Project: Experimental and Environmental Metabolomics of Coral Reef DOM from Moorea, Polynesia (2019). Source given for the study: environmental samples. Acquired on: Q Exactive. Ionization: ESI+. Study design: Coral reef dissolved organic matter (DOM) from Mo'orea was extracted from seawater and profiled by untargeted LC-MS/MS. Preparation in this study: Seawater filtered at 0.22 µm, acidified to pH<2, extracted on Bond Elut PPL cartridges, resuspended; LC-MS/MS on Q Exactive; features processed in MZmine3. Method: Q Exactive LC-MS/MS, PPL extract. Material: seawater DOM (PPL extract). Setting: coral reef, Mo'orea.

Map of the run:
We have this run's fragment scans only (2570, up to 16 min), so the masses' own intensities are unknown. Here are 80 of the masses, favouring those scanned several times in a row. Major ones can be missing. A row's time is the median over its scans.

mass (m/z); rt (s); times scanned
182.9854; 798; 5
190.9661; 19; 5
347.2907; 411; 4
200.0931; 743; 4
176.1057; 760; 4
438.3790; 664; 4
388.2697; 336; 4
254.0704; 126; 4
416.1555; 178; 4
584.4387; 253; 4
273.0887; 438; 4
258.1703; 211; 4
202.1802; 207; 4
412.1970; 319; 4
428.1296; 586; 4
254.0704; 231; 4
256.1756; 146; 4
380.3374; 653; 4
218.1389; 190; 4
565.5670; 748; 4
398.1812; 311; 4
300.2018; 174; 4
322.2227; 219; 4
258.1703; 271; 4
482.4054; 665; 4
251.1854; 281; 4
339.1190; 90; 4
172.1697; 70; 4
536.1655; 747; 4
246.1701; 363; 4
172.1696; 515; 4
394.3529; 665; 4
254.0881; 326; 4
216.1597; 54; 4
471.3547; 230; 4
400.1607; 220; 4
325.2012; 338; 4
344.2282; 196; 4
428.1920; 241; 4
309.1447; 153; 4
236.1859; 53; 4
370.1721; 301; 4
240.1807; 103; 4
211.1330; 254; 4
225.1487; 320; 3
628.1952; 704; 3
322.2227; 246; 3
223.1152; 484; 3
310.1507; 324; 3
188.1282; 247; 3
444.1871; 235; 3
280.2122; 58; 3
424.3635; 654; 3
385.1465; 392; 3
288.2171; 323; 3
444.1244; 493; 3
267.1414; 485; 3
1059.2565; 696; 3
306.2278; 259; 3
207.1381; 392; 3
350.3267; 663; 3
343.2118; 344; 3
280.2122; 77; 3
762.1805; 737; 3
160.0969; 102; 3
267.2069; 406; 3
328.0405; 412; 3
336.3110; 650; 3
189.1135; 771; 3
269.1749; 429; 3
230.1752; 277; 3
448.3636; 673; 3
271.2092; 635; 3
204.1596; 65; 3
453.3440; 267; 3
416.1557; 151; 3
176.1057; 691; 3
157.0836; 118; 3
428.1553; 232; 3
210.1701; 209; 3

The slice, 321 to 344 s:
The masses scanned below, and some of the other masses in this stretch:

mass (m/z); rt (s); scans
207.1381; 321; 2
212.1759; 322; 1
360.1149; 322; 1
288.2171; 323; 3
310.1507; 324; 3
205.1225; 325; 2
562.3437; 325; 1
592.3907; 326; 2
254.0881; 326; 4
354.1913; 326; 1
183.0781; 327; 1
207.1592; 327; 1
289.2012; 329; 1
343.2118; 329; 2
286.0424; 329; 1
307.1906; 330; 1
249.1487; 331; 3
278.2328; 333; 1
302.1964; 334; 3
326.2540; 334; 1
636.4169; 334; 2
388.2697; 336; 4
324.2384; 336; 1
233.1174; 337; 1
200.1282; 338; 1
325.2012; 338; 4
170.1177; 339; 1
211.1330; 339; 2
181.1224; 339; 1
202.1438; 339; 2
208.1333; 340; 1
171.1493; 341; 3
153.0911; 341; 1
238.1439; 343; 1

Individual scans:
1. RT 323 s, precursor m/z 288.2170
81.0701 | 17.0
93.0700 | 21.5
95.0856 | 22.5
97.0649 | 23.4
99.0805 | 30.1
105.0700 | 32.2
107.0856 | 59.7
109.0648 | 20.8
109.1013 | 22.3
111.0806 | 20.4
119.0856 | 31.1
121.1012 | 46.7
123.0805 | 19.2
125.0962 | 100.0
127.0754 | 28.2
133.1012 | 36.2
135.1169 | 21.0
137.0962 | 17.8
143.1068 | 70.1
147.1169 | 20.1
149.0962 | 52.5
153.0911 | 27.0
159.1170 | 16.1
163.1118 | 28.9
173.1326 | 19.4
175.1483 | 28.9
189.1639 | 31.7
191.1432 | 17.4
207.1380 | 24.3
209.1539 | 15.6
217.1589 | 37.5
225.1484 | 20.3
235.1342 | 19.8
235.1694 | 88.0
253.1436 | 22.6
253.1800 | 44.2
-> Ion C15H30NO4+, likely [M+NH4]+ of C15H26O4; structure open. Confidence 0.99.
Peak formulas, by exact mass: 81.0701 C6H9+; 93.0700 C7H9+; 95.0856 C7H11+; 97.0649 C6H9O+; 99.0805 C6H11O+; 105.0700 C8H9+; 107.0856 C8H11+; 109.0648 C7H9O+; 109.1013 C8H13+; 111.0806 C7H11O+; 119.0856 C9H11+; 121.1012 C9H13+; 123.0805 C8H11O+; 125.0962 C8H13O+; 127.0754 C7H11O2+; 133.1012 C10H13+; 135.1169 C10H15+; 137.0962 C9H13O+; 143.1068 C8H15O2+; 147.1169 C11H15+; 149.0962 C10H13O+; 153.0911 C9H13O2+; 159.1170 C12H15+; 173.1326 C13H17+; 175.1483 C13H19+; 189.1639 C14H21+; 191.1432 C13H19O+; 207.1380 C13H19O2+; 209.1539 C13H21O2+; 217.1589 C15H21O+; 225.1484 C13H21O3+; 235.1694 C15H23O2+; 253.1800 C15H25O3+

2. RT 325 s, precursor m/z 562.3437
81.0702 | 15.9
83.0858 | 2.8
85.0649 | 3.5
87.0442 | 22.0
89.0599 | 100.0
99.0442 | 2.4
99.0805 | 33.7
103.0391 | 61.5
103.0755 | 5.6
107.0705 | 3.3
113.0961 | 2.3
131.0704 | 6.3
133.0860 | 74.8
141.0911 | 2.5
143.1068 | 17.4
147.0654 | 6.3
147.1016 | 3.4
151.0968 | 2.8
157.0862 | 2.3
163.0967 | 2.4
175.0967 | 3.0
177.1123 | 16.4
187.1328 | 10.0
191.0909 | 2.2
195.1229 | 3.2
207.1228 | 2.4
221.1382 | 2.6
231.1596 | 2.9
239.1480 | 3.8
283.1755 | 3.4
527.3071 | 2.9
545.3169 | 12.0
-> Ion C24H52NO13+, likely [M+NH4]+ of C24H48O13; structure open. Confidence 1.00.
Peak formulas, by exact mass: 81.0702 C6H9+; 87.0442 C4H7O2+; 89.0599 C4H9O2+; 99.0805 C6H11O+; 103.0391 C4H7O3+; 103.0755 C5H11O2+; 131.0704 C6H11O3+; 133.0860 C6H13O3+; 143.1068 C8H15O2+; 147.0654 C6H11O4+; 177.1123 C8H17O4+; 187.1328 C10H19O3+; 545.3169 C24H49O13+

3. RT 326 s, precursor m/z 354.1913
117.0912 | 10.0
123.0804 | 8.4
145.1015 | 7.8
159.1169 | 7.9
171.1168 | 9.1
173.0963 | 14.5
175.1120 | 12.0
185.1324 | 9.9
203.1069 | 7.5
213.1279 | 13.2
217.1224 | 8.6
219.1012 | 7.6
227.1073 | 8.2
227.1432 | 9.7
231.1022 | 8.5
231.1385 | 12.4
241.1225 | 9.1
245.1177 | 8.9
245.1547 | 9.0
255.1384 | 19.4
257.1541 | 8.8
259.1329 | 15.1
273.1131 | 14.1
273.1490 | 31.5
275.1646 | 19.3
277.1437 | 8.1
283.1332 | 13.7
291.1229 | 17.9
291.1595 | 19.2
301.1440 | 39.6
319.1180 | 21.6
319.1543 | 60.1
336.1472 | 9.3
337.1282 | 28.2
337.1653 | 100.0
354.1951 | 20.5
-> Composition C18H28NO6+; not identified further. Confidence 1.00.
Peak formulas, by exact mass: 117.0912 C6H13O2+; 123.0804 C8H11O+; 145.1015 C11H13+; 159.1169 C12H15+; 171.1168 C13H15+; 173.0963 C12H13O+; 175.1120 C12H15O+; 185.1324 C14H17+; 203.1069 C13H15O2+; 213.1279 C15H17O+; 217.1224 C14H17O2+; 219.1012 C13H15O3+; 227.1073 C15H15O2+; 227.1432 C16H19O+; 231.1385 C15H19O2+; 241.1225 C16H17O2+; 245.1177 C15H17O3+; 245.1547 C16H21O2+; 255.1384 C17H19O2+; 257.1541 C17H21O2+; 259.1329 C16H19O3+; 273.1131 C16H17O4+; 273.1490 C17H21O3+; 275.1646 C17H23O3+; 277.1437 C16H21O4+; 283.1332 C18H19O3+; 291.1229 C16H19O5+; 291.1595 C17H23O4+; 301.1440 C18H21O4+; 319.1543 C18H23O5+; 337.1653 C18H25O6+; 354.1951 C18H28NO6+ precursor

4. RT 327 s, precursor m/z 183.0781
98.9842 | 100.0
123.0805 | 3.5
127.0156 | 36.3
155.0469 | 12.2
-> Triethyl phosphate, CCOP(=O)(OCC)OCC; C6H15O4P, [M+H]+. No standard was run. Confidence 0.98. Likely class: Organic phosphoric acids and derivatives.
Peak formulas, by exact mass: 98.9842 H4O4P+; 127.0156 C2H8O4P+; 155.0469 C4H12O4P+
Ranked candidates for C6H15O4P [M+H]+: Triethyl phosphate, CCOP(=O)(OCC)OCC: 98%; other: 2%

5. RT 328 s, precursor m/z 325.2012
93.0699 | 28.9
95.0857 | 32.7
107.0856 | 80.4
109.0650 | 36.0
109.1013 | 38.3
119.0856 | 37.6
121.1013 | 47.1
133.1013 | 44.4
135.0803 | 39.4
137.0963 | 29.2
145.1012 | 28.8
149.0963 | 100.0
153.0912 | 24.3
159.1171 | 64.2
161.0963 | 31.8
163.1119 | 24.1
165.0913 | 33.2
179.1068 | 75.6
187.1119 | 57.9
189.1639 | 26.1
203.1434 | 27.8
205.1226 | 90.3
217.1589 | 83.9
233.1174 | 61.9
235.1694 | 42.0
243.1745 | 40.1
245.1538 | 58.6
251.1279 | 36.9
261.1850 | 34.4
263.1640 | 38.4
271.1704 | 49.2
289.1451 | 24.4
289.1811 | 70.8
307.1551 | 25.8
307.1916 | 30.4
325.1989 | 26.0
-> Composition C18H29O5+; not identified further. Confidence 1.00.
Peak formulas, by exact mass: 93.0699 C7H9+; 95.0857 C7H11+; 107.0856 C8H11+; 109.0650 C7H9O+; 109.1013 C8H13+; 119.0856 C9H11+; 121.1013 C9H13+; 133.1013 C10H13+; 135.0803 C9H11O+; 137.0963 C9H13O+; 145.1012 C11H13+; 149.0963 C10H13O+; 153.0912 C9H13O2+; 159.1171 C12H15+; 161.0963 C11H13O+; 163.1119 C11H15O+; 165.0913 C10H13O2+; 179.1068 C11H15O2+; 189.1639 C14H21+; 203.1434 C14H19O+; 205.1226 C13H17O2+; 217.1589 C15H21O+; 235.1694 C15H23O2+; 243.1745 C17H23O+; 245.1538 C16H21O2+; 251.1279 C14H19O4+; 261.1850 C17H25O2+; 263.1640 C16H23O3+; 271.1704 C18H23O2+; 307.1916 C18H27O4+; 325.1989 C18H29O5+ precursor

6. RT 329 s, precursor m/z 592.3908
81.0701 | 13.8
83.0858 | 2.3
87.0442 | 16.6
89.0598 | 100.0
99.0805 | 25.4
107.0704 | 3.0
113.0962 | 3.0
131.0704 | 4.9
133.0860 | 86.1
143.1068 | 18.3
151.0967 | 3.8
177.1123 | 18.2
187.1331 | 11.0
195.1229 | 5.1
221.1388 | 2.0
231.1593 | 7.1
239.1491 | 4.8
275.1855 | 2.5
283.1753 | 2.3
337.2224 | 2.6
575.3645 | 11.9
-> Ion C26H58NO13+, likely [M+NH4]+ of C26H54O13; structure open. Confidence 0.99. Likely class: Organooxygen compounds.
Peak formulas, by exact mass: 81.0701 C6H9+; 87.0442 C4H7O2+; 89.0598 C4H9O2+; 99.0805 C6H11O+; 131.0704 C6H11O3+; 133.0860 C6H13O3+; 143.1068 C8H15O2+; 177.1123 C8H17O4+; 187.1331 C10H19O3+; 195.1229 C8H19O5+; 231.1593 C12H23O4+; 239.1491 C10H23O6+; 575.3645 C26H55O13+

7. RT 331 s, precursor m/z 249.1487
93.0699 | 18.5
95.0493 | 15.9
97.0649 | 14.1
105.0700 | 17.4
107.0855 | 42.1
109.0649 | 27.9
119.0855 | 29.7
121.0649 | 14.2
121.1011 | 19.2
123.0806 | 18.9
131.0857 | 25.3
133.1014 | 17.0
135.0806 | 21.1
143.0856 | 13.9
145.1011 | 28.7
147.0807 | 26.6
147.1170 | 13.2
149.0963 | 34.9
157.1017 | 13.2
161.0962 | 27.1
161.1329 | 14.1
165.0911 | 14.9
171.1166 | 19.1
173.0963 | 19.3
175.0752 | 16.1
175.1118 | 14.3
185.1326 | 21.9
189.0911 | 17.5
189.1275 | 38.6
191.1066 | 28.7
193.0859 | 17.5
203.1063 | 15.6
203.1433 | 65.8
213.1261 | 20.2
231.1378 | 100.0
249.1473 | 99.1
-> Composition C15H21O3+; not identified further. Confidence 1.00. Likely class: Prenol lipids.
Peak formulas, by exact mass: 93.0699 C7H9+; 95.0493 C6H7O+; 97.0649 C6H9O+; 105.0700 C8H9+; 107.0855 C8H11+; 109.0649 C7H9O+; 119.0855 C9H11+; 121.0649 C8H9O+; 121.1011 C9H13+; 123.0806 C8H11O+; 131.0857 C10H11+; 133.1014 C10H13+; 135.0806 C9H11O+; 143.0856 C11H11+; 145.1011 C11H13+; 147.0807 C10H11O+; 147.1170 C11H15+; 149.0963 C10H13O+; 157.1017 C12H13+; 161.0962 C11H13O+; 161.1329 C12H17+; 165.0911 C10H13O2+; 171.1166 C13H15+; 173.0963 C12H13O+; 175.0752 C11H11O2+; 175.1118 C12H15O+; 185.1326 C14H17+; 189.0911 C12H13O2+; 189.1275 C13H17O+; 191.1066 C12H15O2+; 193.0859 C11H13O3+; 203.1063 C13H15O2+; 203.1433 C14H19O+; 231.1378 C15H19O2+; 249.1473 C15H21O3+ precursor

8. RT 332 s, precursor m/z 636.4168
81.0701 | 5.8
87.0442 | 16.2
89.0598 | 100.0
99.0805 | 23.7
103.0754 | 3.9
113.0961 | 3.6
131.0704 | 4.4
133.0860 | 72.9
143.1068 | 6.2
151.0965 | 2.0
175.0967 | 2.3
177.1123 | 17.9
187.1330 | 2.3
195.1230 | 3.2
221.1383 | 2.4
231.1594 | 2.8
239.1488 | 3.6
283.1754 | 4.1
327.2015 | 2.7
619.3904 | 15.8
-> Ion C28H62NO14+, likely [M+NH4]+ of C28H58O14; structure open. Confidence 0.99.
Peak formulas, by exact mass: 81.0701 C6H9+; 87.0442 C4H7O2+; 89.0598 C4H9O2+; 99.0805 C6H11O+; 131.0704 C6H11O3+; 133.0860 C6H13O3+; 143.1068 C8H15O2+; 177.1123 C8H17O4+; 283.1754 C12H27O7+; 619.3904 C28H59O14+

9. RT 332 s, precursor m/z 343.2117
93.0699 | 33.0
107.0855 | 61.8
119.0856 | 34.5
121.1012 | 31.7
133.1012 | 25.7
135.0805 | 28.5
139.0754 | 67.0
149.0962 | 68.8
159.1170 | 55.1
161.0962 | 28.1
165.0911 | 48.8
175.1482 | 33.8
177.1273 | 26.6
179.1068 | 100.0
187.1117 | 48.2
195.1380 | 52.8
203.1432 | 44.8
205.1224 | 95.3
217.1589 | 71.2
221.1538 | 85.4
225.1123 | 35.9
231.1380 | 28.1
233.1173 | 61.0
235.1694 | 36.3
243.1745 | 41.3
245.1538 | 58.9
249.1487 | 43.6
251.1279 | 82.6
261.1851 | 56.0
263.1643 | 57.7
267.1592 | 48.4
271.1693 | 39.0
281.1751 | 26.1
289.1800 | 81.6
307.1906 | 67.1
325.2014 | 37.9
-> Ion C18H31O6+, likely [M+H]+ of C18H30O6; structure open. Confidence 0.91.
Peak formulas, by exact mass: 93.0699 C7H9+; 107.0855 C8H11+; 119.0856 C9H11+; 121.1012 C9H13+; 133.1012 C10H13+; 135.0805 C9H11O+; 139.0754 C8H11O2+; 149.0962 C10H13O+; 159.1170 C12H15+; 161.0962 C11H13O+; 165.0911 C10H13O2+; 175.1482 C13H19+; 177.1273 C12H17O+; 179.1068 C11H15O2+; 187.1117 C13H15O+; 195.1380 C12H19O2+; 217.1589 C15H21O+; 221.1538 C14H21O2+; 225.1123 C12H17O4+; 231.1380 C15H19O2+; 235.1694 C15H23O2+; 243.1745 C17H23O+; 245.1538 C16H21O2+; 249.1487 C15H21O3+; 261.1851 C17H25O2+; 263.1643 C16H23O3+; 267.1592 C15H23O4+; 271.1693 C18H23O2+; 281.1751 C16H25O4+; 289.1800 C18H25O3+; 307.1906 C18H27O4+; 325.2014 C18H29O5+

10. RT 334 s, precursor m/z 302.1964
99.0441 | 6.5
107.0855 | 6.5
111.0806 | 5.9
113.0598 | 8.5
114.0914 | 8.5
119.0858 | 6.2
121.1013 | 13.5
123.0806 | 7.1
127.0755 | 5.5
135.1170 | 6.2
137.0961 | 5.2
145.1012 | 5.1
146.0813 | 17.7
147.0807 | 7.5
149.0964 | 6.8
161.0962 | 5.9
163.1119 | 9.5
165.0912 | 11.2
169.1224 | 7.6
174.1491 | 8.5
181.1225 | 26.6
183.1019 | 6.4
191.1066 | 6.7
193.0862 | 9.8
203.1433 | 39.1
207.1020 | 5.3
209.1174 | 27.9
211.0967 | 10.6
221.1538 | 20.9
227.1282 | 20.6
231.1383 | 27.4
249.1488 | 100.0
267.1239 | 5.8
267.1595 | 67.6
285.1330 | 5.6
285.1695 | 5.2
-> Composition C15H28NO5+; not identified further. Confidence 1.00.
Peak formulas, by exact mass: 99.0441 C5H7O2+; 107.0855 C8H11+; 111.0806 C7H11O+; 113.0598 C6H9O2+; 119.0858 C9H11+; 121.1013 C9H13+; 123.0806 C8H11O+; 127.0755 C7H11O2+; 135.1170 C10H15+; 137.0961 C9H13O+; 145.1012 C11H13+; 147.0807 C10H11O+; 149.0964 C10H13O+; 161.0962 C11H13O+; 163.1119 C11H15O+; 165.0912 C10H13O2+; 169.1224 C10H17O2+; 174.1491 C9H20NO2+; 181.1225 C11H17O2+; 183.1019 C10H15O3+; 191.1066 C12H15O2+; 203.1433 C14H19O+; 207.1020 C12H15O3+; 209.1174 C12H17O3+; 221.1538 C14H21O2+; 227.1282 C12H19O4+; 231.1383 C15H19O2+; 249.1488 C15H21O3+; 267.1595 C15H23O4+; 285.1695 C15H25O5+

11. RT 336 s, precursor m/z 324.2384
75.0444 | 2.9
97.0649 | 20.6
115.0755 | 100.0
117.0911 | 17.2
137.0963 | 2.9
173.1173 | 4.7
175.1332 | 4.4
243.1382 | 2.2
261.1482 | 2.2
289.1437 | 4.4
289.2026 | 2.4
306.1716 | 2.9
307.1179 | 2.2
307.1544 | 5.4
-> Ion C15H34NO6+, likely [M+NH4]+ of C15H30O6; structure open. Confidence 1.00.
Peak formulas, by exact mass: 97.0649 C6H9O+; 115.0755 C6H11O2+; 117.0911 C6H13O2+; 173.1173 C9H17O3+; 175.1332 C9H19O3+

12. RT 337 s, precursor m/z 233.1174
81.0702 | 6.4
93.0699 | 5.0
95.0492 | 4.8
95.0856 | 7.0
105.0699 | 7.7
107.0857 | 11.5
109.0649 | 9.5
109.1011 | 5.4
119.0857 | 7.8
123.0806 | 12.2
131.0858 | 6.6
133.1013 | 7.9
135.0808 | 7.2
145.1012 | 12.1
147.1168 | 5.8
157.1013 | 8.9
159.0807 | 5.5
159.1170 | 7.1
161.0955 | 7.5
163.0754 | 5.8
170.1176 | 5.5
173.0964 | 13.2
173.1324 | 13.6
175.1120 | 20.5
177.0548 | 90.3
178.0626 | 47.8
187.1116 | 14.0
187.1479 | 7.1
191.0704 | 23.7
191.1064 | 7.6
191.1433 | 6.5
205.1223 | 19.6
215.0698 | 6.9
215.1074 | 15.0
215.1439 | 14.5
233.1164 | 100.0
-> Composition C14H17O3+; not identified further. Confidence 1.00.
Peak formulas, by exact mass: 81.0702 C6H9+; 93.0699 C7H9+; 95.0492 C6H7O+; 95.0856 C7H11+; 105.0699 C8H9+; 107.0857 C8H11+; 109.0649 C7H9O+; 109.1011 C8H13+; 119.0857 C9H11+; 123.0806 C8H11O+; 131.0858 C10H11+; 133.1013 C10H13+; 135.0808 C9H11O+; 145.1012 C11H13+; 147.1168 C11H15+; 157.1013 C12H13+; 159.0807 C11H11O+; 159.1170 C12H15+; 161.0955 C11H13O+; 163.0754 C10H11O2+; 173.0964 C12H13O+; 175.1120 C12H15O+; 177.0548 C10H9O3+; 178.0626 C10H10O3+•; 187.1116 C13H15O+; 191.0704 C11H11O3+; 191.1064 C12H15O2+; 205.1223 C13H17O2+; 215.1074 C14H15O2+; 233.1164 C14H17O3+ precursor

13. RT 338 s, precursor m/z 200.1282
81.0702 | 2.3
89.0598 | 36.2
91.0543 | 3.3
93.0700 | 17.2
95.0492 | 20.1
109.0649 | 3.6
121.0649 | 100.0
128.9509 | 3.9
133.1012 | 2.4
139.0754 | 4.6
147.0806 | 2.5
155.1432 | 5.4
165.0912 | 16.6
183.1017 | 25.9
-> Composition C10H18NO3+; not identified further. Confidence 1.00.
Peak formulas, by exact mass: 89.0598 C4H9O2+; 93.0700 C7H9+; 95.0492 C6H7O+; 121.0649 C8H9O+; 139.0754 C8H11O2+; 165.0912 C10H13O2+; 183.1017 C10H15O3+

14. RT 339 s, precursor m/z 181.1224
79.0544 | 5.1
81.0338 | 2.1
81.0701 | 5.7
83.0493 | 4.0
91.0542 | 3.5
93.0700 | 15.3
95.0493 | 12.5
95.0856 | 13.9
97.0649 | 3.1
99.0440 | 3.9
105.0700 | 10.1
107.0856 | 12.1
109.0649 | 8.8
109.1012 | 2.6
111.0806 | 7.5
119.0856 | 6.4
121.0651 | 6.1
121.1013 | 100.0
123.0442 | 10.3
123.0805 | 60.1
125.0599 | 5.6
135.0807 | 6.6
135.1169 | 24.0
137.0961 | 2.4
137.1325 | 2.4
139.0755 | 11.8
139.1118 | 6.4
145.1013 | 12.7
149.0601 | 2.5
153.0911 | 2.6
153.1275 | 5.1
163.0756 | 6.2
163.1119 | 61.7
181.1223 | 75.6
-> Composition C11H17O2+; not identified further. Confidence 1.00.
Peak formulas, by exact mass: 79.0544 C6H7+; 81.0701 C6H9+; 83.0493 C5H7O+; 93.0700 C7H9+; 95.0493 C6H7O+; 95.0856 C7H11+; 105.0700 C8H9+; 107.0856 C8H11+; 109.0649 C7H9O+; 111.0806 C7H11O+; 119.0856 C9H11+; 121.0651 C8H9O+; 121.1013 C9H13+; 123.0442 C7H7O2+; 123.0805 C8H11O+; 125.0599 C7H9O2+; 135.0807 C9H11O+; 135.1169 C10H15+; 139.0755 C8H11O2+; 139.1118 C9H15O+; 145.1013 C11H13+; 153.1275 C10H17O+; 163.1119 C11H15O+; 181.1223 C11H17O2+ precursor

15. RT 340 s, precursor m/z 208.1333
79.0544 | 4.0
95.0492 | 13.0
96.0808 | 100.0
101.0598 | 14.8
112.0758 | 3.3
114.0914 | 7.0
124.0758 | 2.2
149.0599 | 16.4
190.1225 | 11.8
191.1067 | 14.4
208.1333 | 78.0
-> Composition C12H18NO2+; not identified further. Confidence 1.00.
Peak formulas, by exact mass: 79.0544 C6H7+; 95.0492 C6H7O+; 96.0808 C6H10N+; 101.0598 C5H9O2+; 114.0914 C6H12NO+; 149.0599 C9H9O2+; 190.1225 C12H16NO+; 191.1067 C12H15O2+; 208.1333 C12H18NO2+ precursor

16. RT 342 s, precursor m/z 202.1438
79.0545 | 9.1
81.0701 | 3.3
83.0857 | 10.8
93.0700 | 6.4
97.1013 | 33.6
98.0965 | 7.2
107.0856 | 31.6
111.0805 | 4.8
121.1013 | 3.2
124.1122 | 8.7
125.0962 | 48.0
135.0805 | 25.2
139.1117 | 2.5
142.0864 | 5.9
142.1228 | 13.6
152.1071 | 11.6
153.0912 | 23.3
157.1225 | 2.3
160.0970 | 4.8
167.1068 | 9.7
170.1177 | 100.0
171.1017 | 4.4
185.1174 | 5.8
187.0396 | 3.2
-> Ion C10H20NO3+, likely [M+H]+ of C10H19NO3; structure open. Confidence 0.99. Likely class: Fatty Acyls.
Peak formulas, by exact mass: 79.0545 C6H7+; 83.0857 C6H11+; 93.0700 C7H9+; 97.1013 C7H13+; 98.0965 C6H12N+; 107.0856 C8H11+; 111.0805 C7H11O+; 124.1122 C8H14N+; 125.0962 C8H13O+; 135.0805 C9H11O+; 142.0864 C7H12NO2+; 142.1228 C8H16NO+; 152.1071 C9H14NO+; 153.0912 C9H13O2+; 160.0970 C7H14NO3+; 167.1068 C10H15O2+; 170.1177 C9H16NO2+; 171.1017 C9H15O3+; 185.1174 C10H17O3+
Ranked candidates for C10H19NO3 [M+H]+: methyl 9-amino-9-oxononanoate, COC(=O)CCCCCCCC(N)=O: 42%; 10-amino-10-oxodecanoic acid, NC(=O)CCCCCCCCC(=O)O: 3%; 8-amino-3,6-dimethyl-8-oxooctanoic acid, CC(CCC(C)CC(=O)O)CC(N)=O: 3%; other: 52%

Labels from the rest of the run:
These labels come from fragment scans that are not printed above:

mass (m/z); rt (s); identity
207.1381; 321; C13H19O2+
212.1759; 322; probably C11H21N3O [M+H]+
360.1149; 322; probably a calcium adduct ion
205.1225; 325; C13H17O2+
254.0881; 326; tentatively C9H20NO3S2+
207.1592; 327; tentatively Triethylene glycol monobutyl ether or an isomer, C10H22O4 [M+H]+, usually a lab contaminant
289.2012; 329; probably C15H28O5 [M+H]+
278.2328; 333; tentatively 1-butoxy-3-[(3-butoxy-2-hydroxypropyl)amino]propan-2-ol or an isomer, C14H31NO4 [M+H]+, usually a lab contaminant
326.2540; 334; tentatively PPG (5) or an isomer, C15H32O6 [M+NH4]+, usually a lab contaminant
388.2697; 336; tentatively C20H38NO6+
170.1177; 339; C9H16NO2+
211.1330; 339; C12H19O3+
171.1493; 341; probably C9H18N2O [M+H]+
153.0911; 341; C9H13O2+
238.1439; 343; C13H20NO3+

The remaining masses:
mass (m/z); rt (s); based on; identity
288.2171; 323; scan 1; probably C15H26O4 [M+NH4]+
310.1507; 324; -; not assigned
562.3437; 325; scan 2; probably C24H48O13 [M+NH4]+
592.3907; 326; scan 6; probably C26H54O13 [M+NH4]+, in a PEG-type series, so probably a contaminant
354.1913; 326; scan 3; C18H28NO6+
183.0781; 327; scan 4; Triethyl phosphate, C6H15O4P [M+H]+, usually a lab contaminant
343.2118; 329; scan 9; probably C18H30O6 [M+H]+
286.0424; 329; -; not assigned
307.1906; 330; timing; probably [M+H-2H2O]+ of the molecule that gives 343.2118 (C18H30O6)
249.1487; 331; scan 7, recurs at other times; C15H21O3+ (perhaps background, or a peak's tail)
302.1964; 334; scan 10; C15H28NO5+
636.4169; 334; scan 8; probably C28H58O14 [M+NH4]+, in a PEG-type series, so probably a contaminant
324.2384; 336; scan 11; probably C15H30O6 [M+NH4]+
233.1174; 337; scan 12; C14H17O3+
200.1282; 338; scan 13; C10H18NO3+
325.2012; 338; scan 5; C18H29O5+
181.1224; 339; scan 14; C11H17O2+
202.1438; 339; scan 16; probably C10H19NO3 [M+H]+
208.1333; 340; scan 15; C12H18NO2+

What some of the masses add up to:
- At 329 s, 2 masses probably come from one molecule, C18H30O6: 343.2118 [M+H]+ and 307.1906 [M+H-2H2O]+.